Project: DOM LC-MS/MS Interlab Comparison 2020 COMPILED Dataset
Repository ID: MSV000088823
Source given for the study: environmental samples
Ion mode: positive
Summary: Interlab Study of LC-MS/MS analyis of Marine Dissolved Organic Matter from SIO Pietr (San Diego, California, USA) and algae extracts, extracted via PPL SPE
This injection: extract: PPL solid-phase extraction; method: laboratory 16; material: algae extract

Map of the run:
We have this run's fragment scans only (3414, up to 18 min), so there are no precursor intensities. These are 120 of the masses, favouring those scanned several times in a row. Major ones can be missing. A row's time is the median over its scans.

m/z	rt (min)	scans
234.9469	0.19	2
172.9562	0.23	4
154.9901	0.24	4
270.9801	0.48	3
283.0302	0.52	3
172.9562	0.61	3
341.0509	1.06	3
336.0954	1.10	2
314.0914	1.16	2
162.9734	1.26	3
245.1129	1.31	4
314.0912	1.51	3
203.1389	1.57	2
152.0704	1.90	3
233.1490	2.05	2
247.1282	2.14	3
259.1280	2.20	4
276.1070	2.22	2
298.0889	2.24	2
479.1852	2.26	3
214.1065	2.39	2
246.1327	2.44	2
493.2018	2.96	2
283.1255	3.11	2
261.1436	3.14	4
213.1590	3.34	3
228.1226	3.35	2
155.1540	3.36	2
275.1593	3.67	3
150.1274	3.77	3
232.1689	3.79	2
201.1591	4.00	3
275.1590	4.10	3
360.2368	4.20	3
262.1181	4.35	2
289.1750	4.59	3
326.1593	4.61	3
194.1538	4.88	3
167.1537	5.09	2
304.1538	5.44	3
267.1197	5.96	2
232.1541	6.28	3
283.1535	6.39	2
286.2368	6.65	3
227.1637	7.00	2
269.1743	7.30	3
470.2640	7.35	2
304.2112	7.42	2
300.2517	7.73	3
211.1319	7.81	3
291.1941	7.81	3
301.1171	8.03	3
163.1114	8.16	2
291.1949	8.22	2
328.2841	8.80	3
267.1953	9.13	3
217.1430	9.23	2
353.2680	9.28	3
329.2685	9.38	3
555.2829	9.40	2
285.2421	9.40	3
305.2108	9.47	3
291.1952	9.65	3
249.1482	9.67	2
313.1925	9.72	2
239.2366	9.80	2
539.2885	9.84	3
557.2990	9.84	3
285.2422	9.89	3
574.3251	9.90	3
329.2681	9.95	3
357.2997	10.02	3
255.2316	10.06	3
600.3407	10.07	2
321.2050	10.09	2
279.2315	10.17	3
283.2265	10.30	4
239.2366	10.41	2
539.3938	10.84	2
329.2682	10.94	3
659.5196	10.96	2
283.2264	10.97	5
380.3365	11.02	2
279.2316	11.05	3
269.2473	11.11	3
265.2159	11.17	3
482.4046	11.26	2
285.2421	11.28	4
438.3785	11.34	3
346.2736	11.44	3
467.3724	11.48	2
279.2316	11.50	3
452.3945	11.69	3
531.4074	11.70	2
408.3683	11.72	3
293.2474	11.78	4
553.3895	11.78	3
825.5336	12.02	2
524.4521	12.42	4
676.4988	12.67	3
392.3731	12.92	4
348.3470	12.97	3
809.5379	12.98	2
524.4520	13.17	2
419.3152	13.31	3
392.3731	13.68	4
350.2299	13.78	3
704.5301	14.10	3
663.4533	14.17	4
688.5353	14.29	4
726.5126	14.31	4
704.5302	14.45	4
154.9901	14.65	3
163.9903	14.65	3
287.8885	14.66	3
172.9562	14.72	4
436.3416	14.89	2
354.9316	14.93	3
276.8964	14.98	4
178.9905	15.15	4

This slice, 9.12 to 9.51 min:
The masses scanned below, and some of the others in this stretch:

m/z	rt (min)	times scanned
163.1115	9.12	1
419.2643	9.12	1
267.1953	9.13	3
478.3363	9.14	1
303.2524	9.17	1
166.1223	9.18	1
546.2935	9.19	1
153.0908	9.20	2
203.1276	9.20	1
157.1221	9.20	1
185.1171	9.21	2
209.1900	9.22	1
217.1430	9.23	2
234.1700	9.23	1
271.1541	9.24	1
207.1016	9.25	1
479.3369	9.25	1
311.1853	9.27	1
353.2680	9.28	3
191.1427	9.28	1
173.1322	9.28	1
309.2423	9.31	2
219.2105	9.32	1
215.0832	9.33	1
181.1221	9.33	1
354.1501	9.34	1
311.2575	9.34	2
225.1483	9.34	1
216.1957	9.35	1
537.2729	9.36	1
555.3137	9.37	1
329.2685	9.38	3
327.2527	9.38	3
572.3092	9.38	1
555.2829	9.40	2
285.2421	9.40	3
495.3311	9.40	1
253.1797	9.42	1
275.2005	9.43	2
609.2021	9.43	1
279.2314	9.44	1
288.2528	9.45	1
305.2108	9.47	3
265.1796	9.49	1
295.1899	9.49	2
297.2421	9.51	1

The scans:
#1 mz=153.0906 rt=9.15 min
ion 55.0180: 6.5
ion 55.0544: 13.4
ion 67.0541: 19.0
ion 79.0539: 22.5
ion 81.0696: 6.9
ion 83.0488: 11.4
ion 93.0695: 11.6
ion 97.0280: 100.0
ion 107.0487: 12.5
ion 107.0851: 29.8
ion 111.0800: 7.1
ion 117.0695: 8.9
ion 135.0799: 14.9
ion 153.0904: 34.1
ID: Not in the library, but it fragments like 6-Pentyl-2H-pyran-2-one (CCCCCc1cccc(=O)o1) offset by -14.0157 = -CH2. Likely C9H12O2, observed as [M+H]+. Likely change: one CH2 fewer (demethylated form or lower homolog). Treat the relationship as a lead only.
Peak assignments:
- 153.0904: precursor
- 135.0799: C9H11O+ (loss of H2O)
- 117.0695: C9H9+ (loss of 2 H2O)
- 107.0851: C8H11+ (loss of CH2O2)
- 107.0487: C7H7O+ (loss of C2H6O)
- 97.0280: C5H5O2+ (loss of C4H8)
- 93.0695: C7H9+ (loss of C2H4O2)
- 83.0488: C5H7O+ (loss of C4H6O)
- 81.0696: C6H9+ (loss of C3H4O2)
- 79.0539: C6H7+ (loss of C3H6O2)
- 67.0541: C5H7+ (loss of C4H6O2)
- 55.0544: C4H7+ (loss of C5H6O2)
- 55.0180: C3H3O+ (loss of C6H10O)

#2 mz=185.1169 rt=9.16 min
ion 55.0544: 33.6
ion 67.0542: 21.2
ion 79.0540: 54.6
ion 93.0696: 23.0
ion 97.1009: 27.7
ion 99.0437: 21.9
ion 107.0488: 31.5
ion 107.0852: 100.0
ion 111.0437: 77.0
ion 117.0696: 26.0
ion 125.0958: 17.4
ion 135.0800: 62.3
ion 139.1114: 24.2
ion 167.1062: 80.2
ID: Likely formula C10H16O3 ([M+H]+, ion C10H17O3+).
Peak assignments:
- 167.1062: C10H15O2+ (loss of H2O)
- 139.1114: C9H15O+ (loss of CH2O2)
- 135.0800: C9H11O+
- 125.0958: C8H13O+ (loss of C2H4O2)
- 117.0696: C9H9+
- 111.0437: C6H7O2+ (loss of C4H10O)
- 107.0852: C8H11+ (loss of C2H6O3)
- 107.0488: C7H7O+
- 99.0437: C5H7O2+ (loss of C5H10O)
- 97.1009: C7H13+ (loss of C3H4O3)
- 93.0696: C7H9+ (loss of C3H8O3)
- 79.0540: C6H7+
- 67.0542: C5H7+
- 55.0544: C4H7+

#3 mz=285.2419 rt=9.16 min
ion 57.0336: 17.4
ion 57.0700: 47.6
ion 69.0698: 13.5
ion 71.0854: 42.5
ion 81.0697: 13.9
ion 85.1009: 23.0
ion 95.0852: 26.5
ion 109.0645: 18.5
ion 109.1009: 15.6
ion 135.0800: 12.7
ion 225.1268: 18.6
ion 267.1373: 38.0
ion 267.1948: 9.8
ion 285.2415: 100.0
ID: The ion is C17H33O3+. Class: Glycerolipids.
Peak assignments:
- 285.2415: precursor
- 135.0800: C9H11O+
- 109.1009: C8H13+
- 109.0645: C7H9O+
- 95.0852: C7H11+
- 85.1009: C6H13+
- 81.0697: C6H9+
- 71.0854: C5H11+
- 69.0698: C5H9+
- 57.0700: C4H9+
- 57.0336: C3H5O+

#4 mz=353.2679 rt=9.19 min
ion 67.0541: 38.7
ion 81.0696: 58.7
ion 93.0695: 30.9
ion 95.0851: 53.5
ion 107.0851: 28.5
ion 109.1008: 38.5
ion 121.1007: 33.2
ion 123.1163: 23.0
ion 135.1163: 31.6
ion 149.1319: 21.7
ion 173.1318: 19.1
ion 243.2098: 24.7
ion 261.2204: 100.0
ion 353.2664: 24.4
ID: The ion is C21H37O4+. Class: Fatty Acyls.
Peak assignments:
- 353.2664: precursor
- 261.2204: C18H29O+ (loss of C3H8O3)
- 243.2098: C18H27+
- 173.1318: C13H17+
- 149.1319: C11H17+
- 135.1163: C10H15+
- 123.1163: C9H15+
- 121.1007: C9H13+
- 109.1008: C8H13+
- 107.0851: C8H11+
- 95.0851: C7H11+
- 93.0695: C7H9+
- 81.0696: C6H9+
- 67.0541: C5H7+

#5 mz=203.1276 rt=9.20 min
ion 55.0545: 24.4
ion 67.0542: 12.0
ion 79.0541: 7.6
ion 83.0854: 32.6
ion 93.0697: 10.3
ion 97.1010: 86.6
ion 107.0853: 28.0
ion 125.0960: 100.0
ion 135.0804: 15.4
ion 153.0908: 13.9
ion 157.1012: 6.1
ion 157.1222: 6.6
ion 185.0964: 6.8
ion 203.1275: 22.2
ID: The ion is C10H19O4+. May be an in-source fragment.
Peak assignments:
- 203.1275: precursor
- 157.1222: C9H17O2+ (loss of CH2O2)
- 153.0908: C9H13O2+
- 135.0804: C9H11O+
- 125.0960: C8H13O+ (loss of C2H6O3)
- 107.0853: C8H11+
- 97.1010: C7H13+
- 93.0697: C7H9+
- 83.0854: C6H11+
- 79.0541: C6H7+
- 67.0542: C5H7+
- 55.0545: C4H7+

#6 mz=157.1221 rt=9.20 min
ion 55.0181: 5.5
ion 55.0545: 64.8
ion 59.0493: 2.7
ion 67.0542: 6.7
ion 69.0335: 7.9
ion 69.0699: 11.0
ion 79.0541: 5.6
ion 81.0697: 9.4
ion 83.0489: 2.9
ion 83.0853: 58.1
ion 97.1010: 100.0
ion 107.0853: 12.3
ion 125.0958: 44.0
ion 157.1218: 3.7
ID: The ion is C9H17O2+.
Peak assignments:
- 157.1218: precursor
- 125.0958: C8H13O+ (loss of CH4O)
- 107.0853: C8H11+
- 97.1010: C7H13+ (loss of C2H4O2)
- 83.0853: C6H11+ (loss of C3H6O2)
- 81.0697: C6H9+ (loss of C3H8O2)
- 79.0541: C6H7+
- 69.0699: C5H9+ (loss of C4H8O2)
- 69.0335: C4H5O+ (loss of C5H12O)
- 67.0542: C5H7+ (loss of C4H10O2)
- 55.0545: C4H7+
- 55.0181: C3H3O+

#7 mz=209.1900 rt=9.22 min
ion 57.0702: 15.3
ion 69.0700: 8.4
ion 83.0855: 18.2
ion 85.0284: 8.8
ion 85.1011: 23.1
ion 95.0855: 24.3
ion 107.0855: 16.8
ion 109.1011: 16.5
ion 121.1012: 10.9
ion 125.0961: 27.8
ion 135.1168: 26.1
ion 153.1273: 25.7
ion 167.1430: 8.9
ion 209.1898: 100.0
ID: The ion is C14H25O+.
Peak assignments:
- 209.1898: precursor
- 167.1430: C11H19O+ (loss of C3H6)
- 153.1273: C10H17O+ (loss of C4H8)
- 135.1168: C10H15+ (loss of C4H10O)
- 125.0961: C8H13O+ (loss of C6H12)
- 121.1012: C9H13+ (loss of C5H12O)
- 109.1011: C8H13+
- 107.0855: C8H11+
- 95.0855: C7H11+
- 85.1011: C6H13+
- 83.0855: C6H11+
- 69.0700: C5H9+
- 57.0702: C4H9+

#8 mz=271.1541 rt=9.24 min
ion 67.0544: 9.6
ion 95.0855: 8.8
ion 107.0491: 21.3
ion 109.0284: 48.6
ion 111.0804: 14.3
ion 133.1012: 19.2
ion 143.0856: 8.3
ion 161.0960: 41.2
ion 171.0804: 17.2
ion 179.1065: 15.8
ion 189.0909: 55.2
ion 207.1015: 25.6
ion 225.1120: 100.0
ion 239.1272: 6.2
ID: Likely formula C14H22O5 ([M+H]+, ion C14H23O5+).
Peak assignments:
- 239.1272: C13H19O4+ (loss of CH4O)
- 225.1120: C12H17O4+ (loss of C2H6O)
- 207.1015: C12H15O3+
- 189.0909: C12H13O2+
- 179.1065: C11H15O2+ (loss of C3H8O3)
- 171.0804: C12H11O+
- 161.0960: C11H13O+
- 143.0856: C11H11+
- 133.1012: C10H13+
- 111.0804: C7H11O+
- 109.0284: C6H5O2+
- 107.0491: C7H7O+
- 95.0855: C7H11+
- 67.0544: C5H7+

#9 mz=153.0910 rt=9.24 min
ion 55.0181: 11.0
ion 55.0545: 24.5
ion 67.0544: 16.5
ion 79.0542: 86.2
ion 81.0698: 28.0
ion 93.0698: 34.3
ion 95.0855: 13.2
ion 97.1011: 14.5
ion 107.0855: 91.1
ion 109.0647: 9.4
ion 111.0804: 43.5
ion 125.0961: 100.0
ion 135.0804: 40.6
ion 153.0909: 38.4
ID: The ion is C9H13O2+. May be an in-source fragment.
Peak assignments:
- 153.0909: precursor
- 135.0804: C9H11O+ (loss of H2O)
- 125.0961: C8H13O+ (loss of CO)
- 111.0804: C7H11O+ (loss of C2H2O)
- 109.0647: C7H9O+ (loss of C2H4O)
- 107.0855: C8H11+ (loss of CH2O2)
- 97.1011: C7H13+ (loss of C2O2)
- 95.0855: C7H11+ (loss of C2H2O2)
- 93.0698: C7H9+ (loss of C2H4O2)
- 81.0698: C6H9+ (loss of C3H4O2)
- 79.0542: C6H7+ (loss of C3H6O2)
- 67.0544: C5H7+ (loss of C4H6O2)
- 55.0545: C4H7+ (loss of C5H6O2)
- 55.0181: C3H3O+ (loss of C6H10O)

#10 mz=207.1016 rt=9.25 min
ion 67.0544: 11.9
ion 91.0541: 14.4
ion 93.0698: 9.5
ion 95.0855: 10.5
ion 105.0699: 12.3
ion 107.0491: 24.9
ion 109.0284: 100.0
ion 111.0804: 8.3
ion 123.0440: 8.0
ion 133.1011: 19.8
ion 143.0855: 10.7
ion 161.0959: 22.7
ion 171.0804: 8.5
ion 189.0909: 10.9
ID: The ion is C12H15O3+.
Peak assignments:
- 189.0909: C12H13O2+ (loss of H2O)
- 171.0804: C12H11O+ (loss of 2 H2O)
- 161.0959: C11H13O+ (loss of CH2O2)
- 143.0855: C11H11+ (loss of CH2O2 + H2O)
- 133.1011: C10H13+ (loss of C2H2O3)
- 123.0440: C7H7O2+ (loss of C5H8O)
- 111.0804: C7H11O+ (loss of C5H4O2)
- 109.0284: C6H5O2+ (loss of C6H10O)
- 107.0491: C7H7O+
- 105.0699: C8H9+
- 95.0855: C7H11+
- 93.0698: C7H9+
- 91.0541: C7H7+
- 67.0544: C5H7+

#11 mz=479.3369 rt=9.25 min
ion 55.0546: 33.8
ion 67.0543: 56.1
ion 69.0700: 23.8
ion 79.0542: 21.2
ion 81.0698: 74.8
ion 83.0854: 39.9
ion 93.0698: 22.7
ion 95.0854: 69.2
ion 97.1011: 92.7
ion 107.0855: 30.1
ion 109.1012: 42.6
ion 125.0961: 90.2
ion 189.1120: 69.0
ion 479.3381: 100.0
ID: The ion is C28H47O6+.
Peak assignments:
- 479.3381: precursor
- 189.1120: C9H17O4+
- 125.0961: C8H13O+
- 109.1012: C8H13+
- 107.0855: C8H11+
- 97.1011: C7H13+
- 95.0854: C7H11+
- 93.0698: C7H9+
- 83.0854: C6H11+
- 81.0698: C6H9+
- 79.0542: C6H7+
- 69.0700: C5H9+
- 67.0543: C5H7+
- 55.0546: C4H7+

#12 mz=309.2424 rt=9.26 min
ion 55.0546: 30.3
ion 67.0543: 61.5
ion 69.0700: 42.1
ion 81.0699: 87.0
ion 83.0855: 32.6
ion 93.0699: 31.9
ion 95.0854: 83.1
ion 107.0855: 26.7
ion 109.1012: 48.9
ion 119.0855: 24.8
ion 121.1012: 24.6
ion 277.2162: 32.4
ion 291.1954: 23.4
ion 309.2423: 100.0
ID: The ion is C19H33O3+.
Peak assignments:
- 309.2423: precursor
- 277.2162: C18H29O2+ (loss of CH4O)
- 121.1012: C9H13+
- 119.0855: C9H11+
- 109.1012: C8H13+
- 107.0855: C8H11+
- 95.0854: C7H11+
- 93.0699: C7H9+
- 83.0855: C6H11+
- 81.0699: C6H9+
- 69.0700: C5H9+
- 67.0543: C5H7+
- 55.0546: C4H7+

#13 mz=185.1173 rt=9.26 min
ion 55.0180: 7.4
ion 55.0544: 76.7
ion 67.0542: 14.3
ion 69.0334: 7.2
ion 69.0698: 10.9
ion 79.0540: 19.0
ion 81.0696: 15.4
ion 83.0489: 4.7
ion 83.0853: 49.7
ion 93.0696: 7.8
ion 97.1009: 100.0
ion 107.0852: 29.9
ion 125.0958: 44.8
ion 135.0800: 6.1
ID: The ion is C10H17O3+.
Peak assignments:
- 135.0800: C9H11O+
- 125.0958: C8H13O+ (loss of C2H4O2)
- 107.0852: C8H11+ (loss of C2H6O3)
- 97.1009: C7H13+ (loss of C3H4O3)
- 93.0696: C7H9+ (loss of C3H8O3)
- 83.0853: C6H11+
- 83.0489: C5H7O+
- 81.0696: C6H9+
- 79.0540: C6H7+
- 69.0698: C5H9+
- 69.0334: C4H5O+
- 67.0542: C5H7+
- 55.0544: C4H7+
- 55.0180: C3H3O+

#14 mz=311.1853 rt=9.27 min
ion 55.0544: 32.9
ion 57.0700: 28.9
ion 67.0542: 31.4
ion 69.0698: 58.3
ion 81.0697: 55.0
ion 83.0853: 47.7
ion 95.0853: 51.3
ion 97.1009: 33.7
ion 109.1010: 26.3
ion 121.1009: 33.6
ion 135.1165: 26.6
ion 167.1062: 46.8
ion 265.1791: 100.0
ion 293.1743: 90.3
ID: The ion is C17H27O5+.
Peak assignments:
- 293.1743: C17H25O4+ (loss of H2O)
- 265.1791: C16H25O3+ (loss of CH2O2)
- 167.1062: C10H15O2+
- 135.1165: C10H15+
- 121.1009: C9H13+
- 109.1010: C8H13+
- 97.1009: C7H13+
- 95.0853: C7H11+
- 83.0853: C6H11+
- 81.0697: C6H9+
- 69.0698: C5H9+
- 67.0542: C5H7+
- 57.0700: C4H9+
- 55.0544: C4H7+

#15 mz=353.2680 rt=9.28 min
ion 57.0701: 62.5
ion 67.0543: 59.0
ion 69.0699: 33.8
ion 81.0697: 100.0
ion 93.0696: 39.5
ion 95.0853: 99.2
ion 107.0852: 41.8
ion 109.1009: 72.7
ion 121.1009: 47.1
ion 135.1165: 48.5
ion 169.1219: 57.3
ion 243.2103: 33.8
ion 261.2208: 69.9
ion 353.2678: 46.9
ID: The ion is C21H37O4+.
Peak assignments:
- 353.2678: precursor
- 261.2208: C18H29O+ (loss of C3H8O3)
- 243.2103: C18H27+
- 169.1219: C10H17O2+
- 135.1165: C10H15+
- 121.1009: C9H13+
- 109.1009: C8H13+
- 107.0852: C8H11+
- 95.0853: C7H11+
- 93.0696: C7H9+
- 81.0697: C6H9+
- 69.0699: C5H9+
- 67.0543: C5H7+
- 57.0701: C4H9+

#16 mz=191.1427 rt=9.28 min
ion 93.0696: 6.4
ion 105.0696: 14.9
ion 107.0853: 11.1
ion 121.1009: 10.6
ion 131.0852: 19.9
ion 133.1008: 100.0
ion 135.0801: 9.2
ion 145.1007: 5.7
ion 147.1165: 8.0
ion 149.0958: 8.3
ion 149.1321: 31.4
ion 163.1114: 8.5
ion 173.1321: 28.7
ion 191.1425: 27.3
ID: The ion is C13H19O+.
Peak assignments:
- 191.1425: precursor
- 173.1321: C13H17+ (loss of H2O)
- 163.1114: C11H15O+ (loss of C2H4)
- 149.1321: C11H17+ (loss of C2H2O)
- 149.0958: C10H13O+ (loss of C3H6)
- 147.1165: C11H15+ (loss of C2H4O)
- 145.1007: C11H13+ (loss of C2H6O)
- 135.0801: C9H11O+ (loss of C4H8)
- 133.1008: C10H13+ (loss of C3H6O)
- 131.0852: C10H11+ (loss of C3H8O)
- 121.1009: C9H13+ (loss of C4H6O)
- 107.0853: C8H11+ (loss of C5H8O)
- 105.0696: C8H9+ (loss of C5H10O)
- 93.0696: C7H9+ (loss of C6H10O)

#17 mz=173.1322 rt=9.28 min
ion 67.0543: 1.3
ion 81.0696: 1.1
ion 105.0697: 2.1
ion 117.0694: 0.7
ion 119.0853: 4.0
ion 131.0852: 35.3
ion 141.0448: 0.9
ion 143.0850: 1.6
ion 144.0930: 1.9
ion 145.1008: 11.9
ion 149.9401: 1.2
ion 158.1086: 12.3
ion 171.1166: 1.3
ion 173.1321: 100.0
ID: The ion is C13H17+.
Peak assignments:
- 173.1321: precursor
- 158.1086: C12H14+•
- 145.1008: C11H13+ (loss of C2H4)
- 143.0850: C11H11+ (loss of C2H6)
- 131.0852: C10H11+ (loss of C3H6)
- 119.0853: C9H11+ (loss of C4H6)
- 105.0697: C8H9+ (loss of C5H8)

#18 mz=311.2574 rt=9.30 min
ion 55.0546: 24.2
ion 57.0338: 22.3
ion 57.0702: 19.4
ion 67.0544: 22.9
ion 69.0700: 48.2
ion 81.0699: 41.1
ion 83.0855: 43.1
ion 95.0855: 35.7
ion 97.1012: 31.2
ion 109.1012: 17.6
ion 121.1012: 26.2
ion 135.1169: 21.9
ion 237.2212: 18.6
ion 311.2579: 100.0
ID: The ion is C19H35O3+. Class: Glycerolipids.
Peak assignments:
- 311.2579: precursor
- 237.2212: C16H29O+ (loss of C3H6O2)
- 135.1169: C10H15+
- 121.1012: C9H13+
- 109.1012: C8H13+
- 97.1012: C7H13+
- 95.0855: C7H11+
- 83.0855: C6H11+
- 81.0699: C6H9+
- 69.0700: C5H9+
- 67.0544: C5H7+
- 57.0702: C4H9+
- 57.0338: C3H5O+
- 55.0546: C4H7+

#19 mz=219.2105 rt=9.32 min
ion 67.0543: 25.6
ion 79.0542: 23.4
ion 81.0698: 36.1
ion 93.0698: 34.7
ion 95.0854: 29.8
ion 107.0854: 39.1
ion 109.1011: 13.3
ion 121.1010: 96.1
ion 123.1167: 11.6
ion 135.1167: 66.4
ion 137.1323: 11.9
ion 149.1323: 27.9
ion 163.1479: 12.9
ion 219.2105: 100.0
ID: The ion is C16H27+. May be an in-source fragment.
Peak assignments:
- 219.2105: precursor
- 163.1479: C12H19+ (loss of C4H8)
- 149.1323: C11H17+ (loss of C5H10)
- 137.1323: C10H17+ (loss of C6H10)
- 135.1167: C10H15+ (loss of C6H12)
- 123.1167: C9H15+ (loss of C7H12)
- 121.1010: C9H13+ (loss of C7H14)
- 109.1011: C8H13+
- 107.0854: C8H11+
- 95.0854: C7H11+
- 93.0698: C7H9+
- 81.0698: C6H9+
- 79.0542: C6H7+
- 67.0543: C5H7+

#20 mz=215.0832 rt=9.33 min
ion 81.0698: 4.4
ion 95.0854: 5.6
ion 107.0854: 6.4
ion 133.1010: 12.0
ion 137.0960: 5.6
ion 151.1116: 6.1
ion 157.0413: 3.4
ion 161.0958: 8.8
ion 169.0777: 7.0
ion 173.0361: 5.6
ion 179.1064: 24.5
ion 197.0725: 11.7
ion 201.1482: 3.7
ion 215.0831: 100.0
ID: Likely formula C11H15ClO2 ([M+H]+, ion C11H16ClO2+).
Peak assignments:
- 215.0831: precursor
- 197.0725: C11H14ClO+ (loss of H2O)
- 179.1064: C11H15O2+ (loss of HCl)
- 173.0361: C8H10ClO2+ (loss of C3H6)
- 169.0777: C10H14Cl+ (loss of CH2O2)
- 161.0958: C11H13O+
- 157.0413: C8H10ClO+ (loss of C3H6O)
- 151.1116: C10H15O+ (loss of CHClO)
- 137.0960: C9H13O+ (loss of C2H3ClO)
- 133.1010: C10H13+ (loss of CH3ClO2)
- 107.0854: C8H11+
- 95.0854: C7H11+
- 81.0698: C6H9+

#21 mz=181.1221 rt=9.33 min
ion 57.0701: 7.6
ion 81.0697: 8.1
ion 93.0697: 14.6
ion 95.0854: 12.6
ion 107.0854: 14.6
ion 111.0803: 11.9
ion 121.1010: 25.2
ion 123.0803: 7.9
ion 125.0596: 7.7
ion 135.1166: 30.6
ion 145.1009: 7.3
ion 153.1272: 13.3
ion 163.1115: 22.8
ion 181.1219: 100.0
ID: C11H16O2, seen as [M+H]+. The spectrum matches Dihydroactinidiolide, CC1(C)CCCC2(C)OC(=O)C=C12 (MSI level 2). Compound class: Benzofurans.
Peak assignments:
- 181.1219: precursor
- 163.1115: C11H15O+ (loss of H2O)
- 153.1272: C10H17O+ (loss of CO)
- 145.1009: C11H13+ (loss of 2 H2O)
- 135.1166: C10H15+ (loss of CH2O2)
- 125.0596: C7H9O2+ (loss of C4H8)
- 123.0803: C8H11O+ (loss of C3H6O)
- 121.1010: C9H13+ (loss of C2H4O2)
- 107.0854: C8H11+ (loss of C3H6O2)
- 95.0854: C7H11+ (loss of C4H6O2)
- 93.0697: C7H9+ (loss of C4H8O2)
- 81.0697: C6H9+
- 57.0701: C4H9+

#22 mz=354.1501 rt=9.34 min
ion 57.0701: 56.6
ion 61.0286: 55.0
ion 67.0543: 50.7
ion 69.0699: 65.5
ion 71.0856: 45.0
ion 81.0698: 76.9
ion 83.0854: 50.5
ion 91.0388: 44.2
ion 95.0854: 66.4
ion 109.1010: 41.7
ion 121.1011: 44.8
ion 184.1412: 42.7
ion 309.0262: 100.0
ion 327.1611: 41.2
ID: Low-mass fragments fit 121.1011 C9H13+, 109.1010 C8H13+, 95.0854 C7H11+, 91.0388 C3H7O3+, 83.0854 C6H11+, 81.0698 C6H9+, 71.0856 C5H11+, 69.0699 C5H9+, 67.0543 C5H7+, 61.0286 C2H5O2+, 57.0701 C4H9+.

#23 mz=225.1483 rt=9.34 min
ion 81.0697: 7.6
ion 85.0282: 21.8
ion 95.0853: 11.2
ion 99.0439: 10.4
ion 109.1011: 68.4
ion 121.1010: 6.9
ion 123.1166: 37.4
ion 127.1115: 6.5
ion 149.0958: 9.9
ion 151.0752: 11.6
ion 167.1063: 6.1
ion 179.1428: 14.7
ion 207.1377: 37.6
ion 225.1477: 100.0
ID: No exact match. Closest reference: 2-(6-hydroxy-6-methyloctyl)-2H-furan-5-one, CCC(C)(O)CCCCCC1C=CC(=O)O1 ([M+H-H2O]+ 209.1536), shifted by +15.9949 (+O). That gives C13H21O3+. The formula is firmer than the structure.
Peak assignments:
- 225.1477: precursor
- 207.1377: C13H19O2+ (loss of H2O)
- 179.1428: C12H19O+ (loss of CH2O2)
- 167.1063: C10H15O2+ (loss of C3H6O)
- 151.0752: C9H11O2+ (loss of C4H10O)
- 149.0958: C10H13O+ (loss of C3H8O2)
- 127.1115: C8H15O+ (loss of C5H6O2)
- 123.1166: C9H15+
- 121.1010: C9H13+
- 109.1011: C8H13+
- 99.0439: C5H7O2+
- 95.0853: C7H11+
- 81.0697: C6H9+

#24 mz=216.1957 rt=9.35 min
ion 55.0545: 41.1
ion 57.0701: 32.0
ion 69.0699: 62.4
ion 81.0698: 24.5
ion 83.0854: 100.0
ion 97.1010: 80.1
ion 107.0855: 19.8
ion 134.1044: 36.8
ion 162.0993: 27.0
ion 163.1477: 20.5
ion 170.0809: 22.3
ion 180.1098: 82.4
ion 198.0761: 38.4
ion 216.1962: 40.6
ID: The ion is C12H26NO2+.
Peak assignments:
- 216.1962: precursor
- 163.1477: C12H19+ (loss of 2 H2O + NH3)
- 107.0855: C8H11+
- 97.1010: C7H13+
- 83.0854: C6H11+
- 81.0698: C6H9+
- 69.0699: C5H9+
- 57.0701: C4H9+
- 55.0545: C4H7+

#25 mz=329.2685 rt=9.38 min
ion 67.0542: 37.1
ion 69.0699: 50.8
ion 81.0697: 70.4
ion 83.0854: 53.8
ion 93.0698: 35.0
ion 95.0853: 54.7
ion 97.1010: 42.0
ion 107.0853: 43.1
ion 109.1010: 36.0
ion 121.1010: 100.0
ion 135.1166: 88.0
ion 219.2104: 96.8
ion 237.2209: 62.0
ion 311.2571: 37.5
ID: The ion is C19H37O4+. Class: Glycerolipids.
Peak assignments:
- 311.2571: C19H35O3+ (loss of H2O)
- 237.2209: C16H29O+ (loss of C3H8O3)
- 219.2104: C16H27+
- 135.1166: C10H15+
- 121.1010: C9H13+
- 109.1010: C8H13+
- 107.0853: C8H11+
- 97.1010: C7H13+
- 95.0853: C7H11+
- 93.0698: C7H9+
- 83.0854: C6H11+
- 81.0697: C6H9+
- 69.0699: C5H9+
- 67.0542: C5H7+

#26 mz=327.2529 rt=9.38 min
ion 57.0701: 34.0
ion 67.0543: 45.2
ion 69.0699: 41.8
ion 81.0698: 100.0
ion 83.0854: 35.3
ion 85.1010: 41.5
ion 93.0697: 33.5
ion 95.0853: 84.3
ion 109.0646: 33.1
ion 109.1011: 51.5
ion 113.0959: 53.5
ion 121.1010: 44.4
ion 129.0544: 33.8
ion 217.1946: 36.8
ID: The ion is C19H35O4+. Class: Fatty Acyls.
Peak assignments:
- 217.1946: C16H25+
- 129.0544: C6H9O3+
- 121.1010: C9H13+
- 113.0959: C7H13O+
- 109.1011: C8H13+
- 109.0646: C7H9O+
- 95.0853: C7H11+
- 93.0697: C7H9+
- 85.1010: C6H13+
- 83.0854: C6H11+
- 81.0698: C6H9+
- 69.0699: C5H9+
- 67.0543: C5H7+
- 57.0701: C4H9+

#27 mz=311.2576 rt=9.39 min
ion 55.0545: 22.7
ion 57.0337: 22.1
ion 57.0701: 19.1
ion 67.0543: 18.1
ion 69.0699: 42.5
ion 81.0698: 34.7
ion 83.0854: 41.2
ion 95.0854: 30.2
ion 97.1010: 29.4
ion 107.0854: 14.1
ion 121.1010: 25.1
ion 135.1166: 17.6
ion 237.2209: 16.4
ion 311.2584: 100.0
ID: The ion is C19H35O3+. Class: Glycerolipids. May be an in-source fragment.
Peak assignments:
- 311.2584: precursor
- 237.2209: C16H29O+ (loss of C3H6O2)
- 135.1166: C10H15+
- 121.1010: C9H13+
- 107.0854: C8H11+
- 97.1010: C7H13+
- 95.0854: C7H11+
- 83.0854: C6H11+
- 81.0698: C6H9+
- 69.0699: C5H9+
- 67.0543: C5H7+
- 57.0701: C4H9+
- 57.0337: C3H5O+
- 55.0545: C4H7+

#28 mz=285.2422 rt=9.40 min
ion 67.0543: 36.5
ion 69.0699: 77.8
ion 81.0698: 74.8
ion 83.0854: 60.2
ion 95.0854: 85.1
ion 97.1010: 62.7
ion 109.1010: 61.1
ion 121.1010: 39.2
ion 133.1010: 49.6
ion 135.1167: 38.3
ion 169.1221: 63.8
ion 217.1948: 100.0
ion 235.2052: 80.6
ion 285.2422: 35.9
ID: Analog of Methyl 12-hydroxyoctadecanoate (CCCCCCC(O)CCCCCCCCCCC(=O)OC); mass difference -30.0470, -C2H6. That gives C17H32O3 ([M+H]+). The formula is firmer than the structure.
Peak assignments:
- 285.2422: precursor
- 235.2052: C16H27O+
- 217.1948: C16H25+
- 135.1167: C10H15+
- 133.1010: C10H13+
- 121.1010: C9H13+
- 109.1010: C8H13+
- 97.1010: C7H13+
- 95.0854: C7H11+
- 83.0854: C6H11+
- 81.0698: C6H9+
- 69.0699: C5H9+
- 67.0543: C5H7+

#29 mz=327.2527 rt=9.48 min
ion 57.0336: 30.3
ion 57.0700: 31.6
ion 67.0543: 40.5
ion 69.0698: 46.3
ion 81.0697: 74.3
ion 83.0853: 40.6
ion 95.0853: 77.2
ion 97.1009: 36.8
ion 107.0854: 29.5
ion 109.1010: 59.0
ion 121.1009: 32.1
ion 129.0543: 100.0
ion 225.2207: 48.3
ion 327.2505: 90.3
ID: The ion is C19H35O4+.
Peak assignments:
- 327.2505: precursor
- 225.2207: C15H29O+
- 129.0543: C6H9O3+
- 121.1009: C9H13+
- 109.1010: C8H13+
- 107.0854: C8H11+
- 97.1009: C7H13+
- 95.0853: C7H11+
- 83.0853: C6H11+
- 81.0697: C6H9+
- 69.0698: C5H9+
- 67.0543: C5H7+
- 57.0700: C4H9+
- 57.0336: C3H5O+

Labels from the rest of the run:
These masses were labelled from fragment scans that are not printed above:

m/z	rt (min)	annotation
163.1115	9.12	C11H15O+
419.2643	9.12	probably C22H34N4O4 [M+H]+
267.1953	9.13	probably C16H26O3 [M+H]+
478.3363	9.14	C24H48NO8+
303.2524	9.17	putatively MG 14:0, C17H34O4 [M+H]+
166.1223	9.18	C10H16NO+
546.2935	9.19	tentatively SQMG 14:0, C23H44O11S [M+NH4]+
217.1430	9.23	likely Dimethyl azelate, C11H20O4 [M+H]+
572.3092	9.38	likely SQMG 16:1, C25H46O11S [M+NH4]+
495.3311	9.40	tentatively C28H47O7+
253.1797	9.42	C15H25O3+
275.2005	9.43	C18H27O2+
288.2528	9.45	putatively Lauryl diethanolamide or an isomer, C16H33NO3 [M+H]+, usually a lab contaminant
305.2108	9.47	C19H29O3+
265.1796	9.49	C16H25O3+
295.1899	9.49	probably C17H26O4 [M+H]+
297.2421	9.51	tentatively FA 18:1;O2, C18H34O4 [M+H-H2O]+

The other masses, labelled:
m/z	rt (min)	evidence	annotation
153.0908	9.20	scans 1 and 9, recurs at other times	probably C9H12O2 [M+H]+ (perhaps background, or a peak's tail)
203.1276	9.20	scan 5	C10H19O4+
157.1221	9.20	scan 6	C9H17O2+
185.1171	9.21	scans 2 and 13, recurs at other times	probably C10H16O3 [M+H]+ (perhaps background, or a peak's tail)
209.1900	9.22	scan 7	C14H25O+
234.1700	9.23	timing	probably [M+NH4]+ of the molecule that gives 217.1430 (likely Dimethyl azelate)
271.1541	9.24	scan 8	probably C14H22O5 [M+H]+
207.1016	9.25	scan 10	C12H15O3+
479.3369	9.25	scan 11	C28H47O6+
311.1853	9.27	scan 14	C17H27O5+
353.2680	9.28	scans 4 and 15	C21H37O4+
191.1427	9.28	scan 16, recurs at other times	C13H19O+ (perhaps background, or a peak's tail)
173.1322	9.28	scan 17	C13H17+
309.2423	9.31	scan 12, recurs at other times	C19H33O3+ (perhaps background, or a peak's tail)
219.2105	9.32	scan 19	C16H27+
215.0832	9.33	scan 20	probably C11H15ClO2 [M+H]+
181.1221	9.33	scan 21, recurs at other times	putatively Dihydroactinidiolide, C11H16O2 [M+H]+ (perhaps background, or a peak's tail)
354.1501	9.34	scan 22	no label
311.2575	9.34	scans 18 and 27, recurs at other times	C19H35O3+ (perhaps background, or a peak's tail)
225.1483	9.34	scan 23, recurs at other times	C13H21O3+ (perhaps background, or a peak's tail)
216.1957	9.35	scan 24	C12H26NO2+
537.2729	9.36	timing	probably [M+H-H2O]+ of the molecule that gives 572.3092 (likely SQMG 16:1)
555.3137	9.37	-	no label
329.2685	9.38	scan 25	C19H37O4+
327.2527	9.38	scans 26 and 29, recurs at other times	C19H35O4+ (perhaps background, or a peak's tail)
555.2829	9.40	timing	probably [M+H]+ of the molecule that gives 572.3092 (likely SQMG 16:1)
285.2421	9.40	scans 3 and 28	probably C17H32O3 [M+H]+
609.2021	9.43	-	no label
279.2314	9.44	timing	probably [M+H-2H2O]+ of the molecule that gives 297.2421 (tentatively FA 18:1;O2)

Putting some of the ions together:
- At 9.23 min, 2 masses probably come from one molecule, likely Dimethyl azelate (C11H20O4): 217.1430 [M+H]+ and 234.1700 [M+NH4]+.
- At 9.38 min, 3 masses probably come from one molecule, likely SQMG 16:1 (C25H46O11S): 572.3092 [M+NH4]+, 555.2829 [M+H]+ and 537.2729 [M+H-H2O]+.
- At 9.51 min, 2 masses probably come from one molecule, tentatively FA 18:1;O2 (C18H34O4): 297.2421 [M+H-H2O]+ and 279.2314 [M+H-2H2O]+.